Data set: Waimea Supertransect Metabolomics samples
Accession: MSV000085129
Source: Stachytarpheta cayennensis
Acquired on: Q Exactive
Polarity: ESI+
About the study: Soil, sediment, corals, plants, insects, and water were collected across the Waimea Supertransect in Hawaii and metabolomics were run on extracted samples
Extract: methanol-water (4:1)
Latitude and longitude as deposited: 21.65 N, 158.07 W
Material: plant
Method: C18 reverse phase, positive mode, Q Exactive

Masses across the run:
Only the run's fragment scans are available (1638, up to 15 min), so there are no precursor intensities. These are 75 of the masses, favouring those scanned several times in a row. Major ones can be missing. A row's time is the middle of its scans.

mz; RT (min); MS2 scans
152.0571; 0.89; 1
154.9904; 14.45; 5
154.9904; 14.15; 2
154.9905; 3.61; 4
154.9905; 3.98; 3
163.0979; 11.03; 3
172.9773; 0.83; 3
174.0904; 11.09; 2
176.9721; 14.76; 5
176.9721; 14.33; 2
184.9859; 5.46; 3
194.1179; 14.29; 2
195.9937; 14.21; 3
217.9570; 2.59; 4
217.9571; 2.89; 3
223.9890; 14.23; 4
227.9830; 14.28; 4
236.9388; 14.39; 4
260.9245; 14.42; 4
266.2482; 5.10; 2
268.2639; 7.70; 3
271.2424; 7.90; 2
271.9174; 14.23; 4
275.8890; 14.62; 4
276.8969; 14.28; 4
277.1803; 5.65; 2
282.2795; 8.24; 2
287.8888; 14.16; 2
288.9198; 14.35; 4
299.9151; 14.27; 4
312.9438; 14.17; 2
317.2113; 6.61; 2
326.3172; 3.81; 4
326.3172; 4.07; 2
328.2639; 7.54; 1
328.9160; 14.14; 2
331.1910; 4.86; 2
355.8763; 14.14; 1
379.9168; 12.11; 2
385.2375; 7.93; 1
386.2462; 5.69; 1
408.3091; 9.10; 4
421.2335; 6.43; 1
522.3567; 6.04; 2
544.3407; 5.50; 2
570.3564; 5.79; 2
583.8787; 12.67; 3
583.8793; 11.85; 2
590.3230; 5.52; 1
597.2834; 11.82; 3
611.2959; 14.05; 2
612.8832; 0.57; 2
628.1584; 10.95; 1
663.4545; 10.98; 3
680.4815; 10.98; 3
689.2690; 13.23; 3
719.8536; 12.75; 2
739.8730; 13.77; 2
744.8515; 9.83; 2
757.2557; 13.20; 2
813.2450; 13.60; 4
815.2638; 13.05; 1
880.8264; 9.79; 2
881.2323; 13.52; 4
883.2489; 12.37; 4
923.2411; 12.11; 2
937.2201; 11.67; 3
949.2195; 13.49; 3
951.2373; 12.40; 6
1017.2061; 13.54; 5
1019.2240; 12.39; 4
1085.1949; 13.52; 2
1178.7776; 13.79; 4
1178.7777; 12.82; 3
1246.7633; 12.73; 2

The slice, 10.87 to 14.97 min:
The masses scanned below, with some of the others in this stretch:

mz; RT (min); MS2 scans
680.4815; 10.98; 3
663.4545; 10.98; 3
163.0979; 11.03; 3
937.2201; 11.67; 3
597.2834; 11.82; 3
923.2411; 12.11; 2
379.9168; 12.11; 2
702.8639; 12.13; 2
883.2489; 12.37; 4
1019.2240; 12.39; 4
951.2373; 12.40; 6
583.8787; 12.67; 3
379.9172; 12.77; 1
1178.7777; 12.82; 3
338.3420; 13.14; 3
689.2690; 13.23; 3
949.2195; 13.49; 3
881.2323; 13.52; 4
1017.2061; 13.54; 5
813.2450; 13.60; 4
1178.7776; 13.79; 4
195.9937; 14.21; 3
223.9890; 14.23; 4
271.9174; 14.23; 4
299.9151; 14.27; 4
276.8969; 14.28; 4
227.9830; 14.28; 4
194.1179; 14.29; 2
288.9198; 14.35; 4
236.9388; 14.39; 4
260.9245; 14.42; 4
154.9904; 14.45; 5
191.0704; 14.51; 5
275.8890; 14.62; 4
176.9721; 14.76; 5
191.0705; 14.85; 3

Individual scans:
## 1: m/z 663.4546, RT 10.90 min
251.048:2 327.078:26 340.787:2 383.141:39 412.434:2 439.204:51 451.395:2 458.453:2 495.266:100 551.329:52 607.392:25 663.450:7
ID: Level 2: Tris(2,4-di-tert-butylphenyl)phosphate | C42H63O4P | [M+H]+ | CC(C)(C)c1ccc(OP(=O)(Oc2ccc(C(C)(C)C)cc2C(C)(C)C)Oc2ccc(C(C)(C)C)cc2C(C)(C)C)c(C(C)(C)C)c1. (Organic acids and derivatives > Organic phosphoric acids and derivatives).
Annotated peaks: 383.141 C22H24O4P+; 439.204 C26H32O4P+; 495.266 C30H40O4P+; 551.329 C34H48O4P+; 607.392 C38H56O4P+ (C4H8 lost); 663.450 C42H64O4P+ precursor

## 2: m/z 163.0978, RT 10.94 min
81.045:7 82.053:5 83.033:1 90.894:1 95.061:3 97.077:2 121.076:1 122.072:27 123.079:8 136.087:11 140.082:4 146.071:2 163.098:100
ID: The ion is C8H11N4+. Confidence 1.00.
Annotated peaks: 81.045 C4H5N2+ (C4H6N2 lost); 95.061 C5H7N2+ (C3H4N2 lost); 97.077 C5H9N2+ (C3H2N2 lost); 121.076 C7H9N2+ (CH2N2 lost); 122.072 C6H8N3+ (C2H3N lost); 123.079 C6H9N3+•; 136.087 C7H10N3+ (HCN lost); 146.071 C8H8N3+ (NH3 lost); 163.098 C8H11N4+ precursor

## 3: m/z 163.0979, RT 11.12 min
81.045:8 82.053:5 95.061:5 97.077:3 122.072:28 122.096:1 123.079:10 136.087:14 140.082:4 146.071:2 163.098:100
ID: The ion is C8H11N4+. Confidence 1.00.
Annotated peaks: 81.045 C4H5N2+ (C4H6N2 lost); 95.061 C5H7N2+ (C3H4N2 lost); 97.077 C5H9N2+ (C3H2N2 lost); 122.072 C6H8N3+ (C2H3N lost); 123.079 C6H9N3+•; 136.087 C7H10N3+ (HCN lost); 146.071 C8H8N3+ (NH3 lost); 163.098 C8H11N4+ precursor

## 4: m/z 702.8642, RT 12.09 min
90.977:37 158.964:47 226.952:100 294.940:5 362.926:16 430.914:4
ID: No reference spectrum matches. Ranked ion formulas (unconfirmed): C16H10NaO24P2S+ 0.09.

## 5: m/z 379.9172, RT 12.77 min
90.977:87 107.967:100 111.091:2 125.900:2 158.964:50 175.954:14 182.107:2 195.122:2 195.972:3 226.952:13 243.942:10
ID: Likely inorganic or metal-containing ion. Confidence 0.80.

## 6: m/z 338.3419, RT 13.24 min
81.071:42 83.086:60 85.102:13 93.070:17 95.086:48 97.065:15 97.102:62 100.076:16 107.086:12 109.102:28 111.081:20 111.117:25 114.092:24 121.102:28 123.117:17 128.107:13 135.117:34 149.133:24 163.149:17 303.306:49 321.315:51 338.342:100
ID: Ion C22H44NO+, likely [M+H]+ of C22H43NO; structure open. Confidence 0.96. Likely class: Fatty Acyls.
Annotated peaks: 81.071 C6H9+; 83.086 C6H11+; 85.102 C6H13+; 93.070 C7H9+; 95.086 C7H11+; 97.065 C6H9O+; 97.102 C7H13+; 100.076 C5H10NO+; 107.086 C8H11+; 109.102 C8H13+; 111.081 C7H11O+; 111.117 C8H15+; 114.092 C6H12NO+; 121.102 C9H13+; 123.117 C9H15+; 128.107 C7H14NO+; 135.117 C10H15+; 149.133 C11H17+; 163.149 C12H19+; 303.306 C22H39+ (H2O + NH3 lost); 321.315 C22H41O+ (NH3 lost); 338.342 C22H44NO+ precursor

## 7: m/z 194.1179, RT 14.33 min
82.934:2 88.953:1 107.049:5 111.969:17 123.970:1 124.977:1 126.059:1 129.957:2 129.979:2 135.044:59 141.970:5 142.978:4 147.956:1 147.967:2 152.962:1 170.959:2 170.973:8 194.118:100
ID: The ion is C11H16NO2+. Confidence 1.00.
Annotated peaks: 107.049 C7H7O+ (C4H9NO lost); 135.044 C8H7O2+ (C3H9N lost); 194.118 C11H16NO2+ precursor
Ranked candidates for C11H16NO2 [M]+: (4-carboxyphenyl)methyl-trimethylazanium, C[N+](C)(C)Cc1ccc(C(=O)O)cc1, p=37%; something else, p=63%

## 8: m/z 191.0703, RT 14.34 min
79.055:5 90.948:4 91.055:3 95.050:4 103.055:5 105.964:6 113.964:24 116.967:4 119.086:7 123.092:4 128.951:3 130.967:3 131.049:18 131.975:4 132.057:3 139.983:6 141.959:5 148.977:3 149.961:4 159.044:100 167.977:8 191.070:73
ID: The ion is C11H11O3+. Confidence 0.99.
Annotated peaks: 79.055 C6H7+; 103.055 C8H7+ (C3H4O3 lost); 119.086 C9H11+ (C2O3 lost); 131.049 C9H7O+ (C2H4O2 lost); 159.044 C10H7O2+ (CH4O lost); 191.070 C11H11O3+ precursor

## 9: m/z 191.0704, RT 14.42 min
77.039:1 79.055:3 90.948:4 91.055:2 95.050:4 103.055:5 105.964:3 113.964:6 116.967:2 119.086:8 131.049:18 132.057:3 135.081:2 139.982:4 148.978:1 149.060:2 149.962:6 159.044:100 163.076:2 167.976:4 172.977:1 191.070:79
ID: The ion is C11H11O3+. Confidence 1.00.
Annotated peaks: 103.055 C8H7+ (C3H4O3 lost); 119.086 C9H11+ (C2O3 lost); 131.049 C9H7O+ (C2H4O2 lost); 159.044 C10H7O2+ (CH4O lost); 191.070 C11H11O3+ precursor

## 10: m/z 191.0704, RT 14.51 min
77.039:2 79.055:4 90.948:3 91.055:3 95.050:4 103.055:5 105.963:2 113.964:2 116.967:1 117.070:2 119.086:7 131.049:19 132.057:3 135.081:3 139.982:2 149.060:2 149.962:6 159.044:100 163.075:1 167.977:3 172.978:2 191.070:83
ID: The ion is C11H11O3+. Confidence 1.00.
Annotated peaks: 103.055 C8H7+ (C3H4O3 lost); 119.086 C9H11+ (C2O3 lost); 131.049 C9H7O+ (C2H4O2 lost); 159.044 C10H7O2+ (CH4O lost); 191.070 C11H11O3+ precursor

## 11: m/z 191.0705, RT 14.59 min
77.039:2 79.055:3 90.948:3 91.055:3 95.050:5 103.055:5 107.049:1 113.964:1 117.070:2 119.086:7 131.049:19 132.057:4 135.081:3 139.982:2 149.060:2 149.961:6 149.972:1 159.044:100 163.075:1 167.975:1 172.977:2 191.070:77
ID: The ion is C11H11O3+. Confidence 1.00.
Annotated peaks: 95.050 C6H7O+ (C5H4O2 lost); 103.055 C8H7+ (C3H4O3 lost); 119.086 C9H11+ (C2O3 lost); 131.049 C9H7O+ (C2H4O2 lost); 159.044 C10H7O2+ (CH4O lost); 191.070 C11H11O3+ precursor

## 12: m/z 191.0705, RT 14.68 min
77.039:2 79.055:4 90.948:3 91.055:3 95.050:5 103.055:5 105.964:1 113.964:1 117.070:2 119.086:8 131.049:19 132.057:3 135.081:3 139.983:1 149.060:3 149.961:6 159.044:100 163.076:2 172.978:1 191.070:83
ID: The ion is C11H11O3+. Confidence 1.00.
Annotated peaks: 95.050 C6H7O+ (C5H4O2 lost); 103.055 C8H7+ (C3H4O3 lost); 119.086 C9H11+ (C2O3 lost); 131.049 C9H7O+ (C2H4O2 lost); 159.044 C10H7O2+ (CH4O lost); 191.070 C11H11O3+ precursor

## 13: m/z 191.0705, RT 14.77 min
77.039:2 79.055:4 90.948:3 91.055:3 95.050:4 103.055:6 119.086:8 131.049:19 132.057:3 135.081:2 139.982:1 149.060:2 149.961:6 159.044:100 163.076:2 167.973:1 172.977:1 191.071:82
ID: The ion is C11H11O3+. Confidence 1.00.
Annotated peaks: 103.055 C8H7+ (C3H4O3 lost); 119.086 C9H11+ (C2O3 lost); 131.049 C9H7O+ (C2H4O2 lost); 159.044 C10H7O2+ (CH4O lost); 191.071 C11H11O3+ precursor

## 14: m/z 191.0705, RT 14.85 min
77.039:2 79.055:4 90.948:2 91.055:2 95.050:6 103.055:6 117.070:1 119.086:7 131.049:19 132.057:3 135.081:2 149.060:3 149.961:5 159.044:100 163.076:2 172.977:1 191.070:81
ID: The ion is C11H11O3+. Confidence 1.00.
Annotated peaks: 95.050 C6H7O+ (C5H4O2 lost); 103.055 C8H7+ (C3H4O3 lost); 119.086 C9H11+ (C2O3 lost); 131.049 C9H7O+ (C2H4O2 lost); 159.044 C10H7O2+ (CH4O lost); 191.070 C11H11O3+ precursor

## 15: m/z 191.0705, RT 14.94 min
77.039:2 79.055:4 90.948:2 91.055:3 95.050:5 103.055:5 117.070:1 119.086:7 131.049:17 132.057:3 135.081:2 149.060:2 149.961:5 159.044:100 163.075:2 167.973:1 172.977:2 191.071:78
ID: The ion is C11H11O3+. Confidence 1.00.
Annotated peaks: 95.050 C6H7O+ (C5H4O2 lost); 103.055 C8H7+ (C3H4O3 lost); 119.086 C9H11+ (C2O3 lost); 131.049 C9H7O+ (C2H4O2 lost); 159.044 C10H7O2+ (CH4O lost); 191.071 C11H11O3+ precursor

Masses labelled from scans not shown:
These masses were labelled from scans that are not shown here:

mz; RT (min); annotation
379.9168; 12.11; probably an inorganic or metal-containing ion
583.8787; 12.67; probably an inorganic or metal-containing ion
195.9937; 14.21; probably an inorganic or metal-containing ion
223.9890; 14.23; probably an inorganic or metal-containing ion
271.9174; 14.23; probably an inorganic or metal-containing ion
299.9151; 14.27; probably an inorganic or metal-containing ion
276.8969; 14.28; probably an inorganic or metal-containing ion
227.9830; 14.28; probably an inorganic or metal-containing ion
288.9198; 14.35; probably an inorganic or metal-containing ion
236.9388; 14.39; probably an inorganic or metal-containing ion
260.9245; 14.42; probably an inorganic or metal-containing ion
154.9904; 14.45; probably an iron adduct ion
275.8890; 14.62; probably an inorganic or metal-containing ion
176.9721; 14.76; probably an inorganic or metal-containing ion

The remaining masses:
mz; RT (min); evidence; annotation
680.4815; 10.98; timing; probably [M+NH4]+ of the molecule that gives 663.4545 (putatively Tris(2,4-di-tert-butylphenyl)phosphate), usually a lab contaminant
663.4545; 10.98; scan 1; putatively Tris(2,4-di-tert-butylphenyl)phosphate, C42H63O4P [M+H]+, usually a lab contaminant
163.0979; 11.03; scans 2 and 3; C8H11N4+
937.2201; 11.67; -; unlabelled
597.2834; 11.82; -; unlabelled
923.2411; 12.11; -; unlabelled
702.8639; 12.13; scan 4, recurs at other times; unlabelled (perhaps background, or a peak's tail)
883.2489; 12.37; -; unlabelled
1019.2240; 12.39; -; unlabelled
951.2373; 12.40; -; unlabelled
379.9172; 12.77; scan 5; probably an inorganic or metal-containing ion
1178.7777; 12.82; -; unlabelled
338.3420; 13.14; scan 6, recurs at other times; probably C22H43NO [M+H]+ (perhaps background, or a peak's tail)
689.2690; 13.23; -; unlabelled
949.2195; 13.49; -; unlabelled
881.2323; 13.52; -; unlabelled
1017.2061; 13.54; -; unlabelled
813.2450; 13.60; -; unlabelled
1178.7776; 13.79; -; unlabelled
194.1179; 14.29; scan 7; C11H16NO2+
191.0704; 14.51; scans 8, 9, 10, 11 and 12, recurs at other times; C11H11O3+ (perhaps background, or a peak's tail)
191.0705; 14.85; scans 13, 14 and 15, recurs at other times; C11H11O3+ (perhaps background, or a peak's tail)

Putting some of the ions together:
- At 10.98 min, 2 masses probably come from one molecule, putatively Tris(2,4-di-tert-butylphenyl)phosphate (C42H63O4P), usually a lab contaminant: 663.4545 [M+H]+ and 680.4815 [M+NH4]+.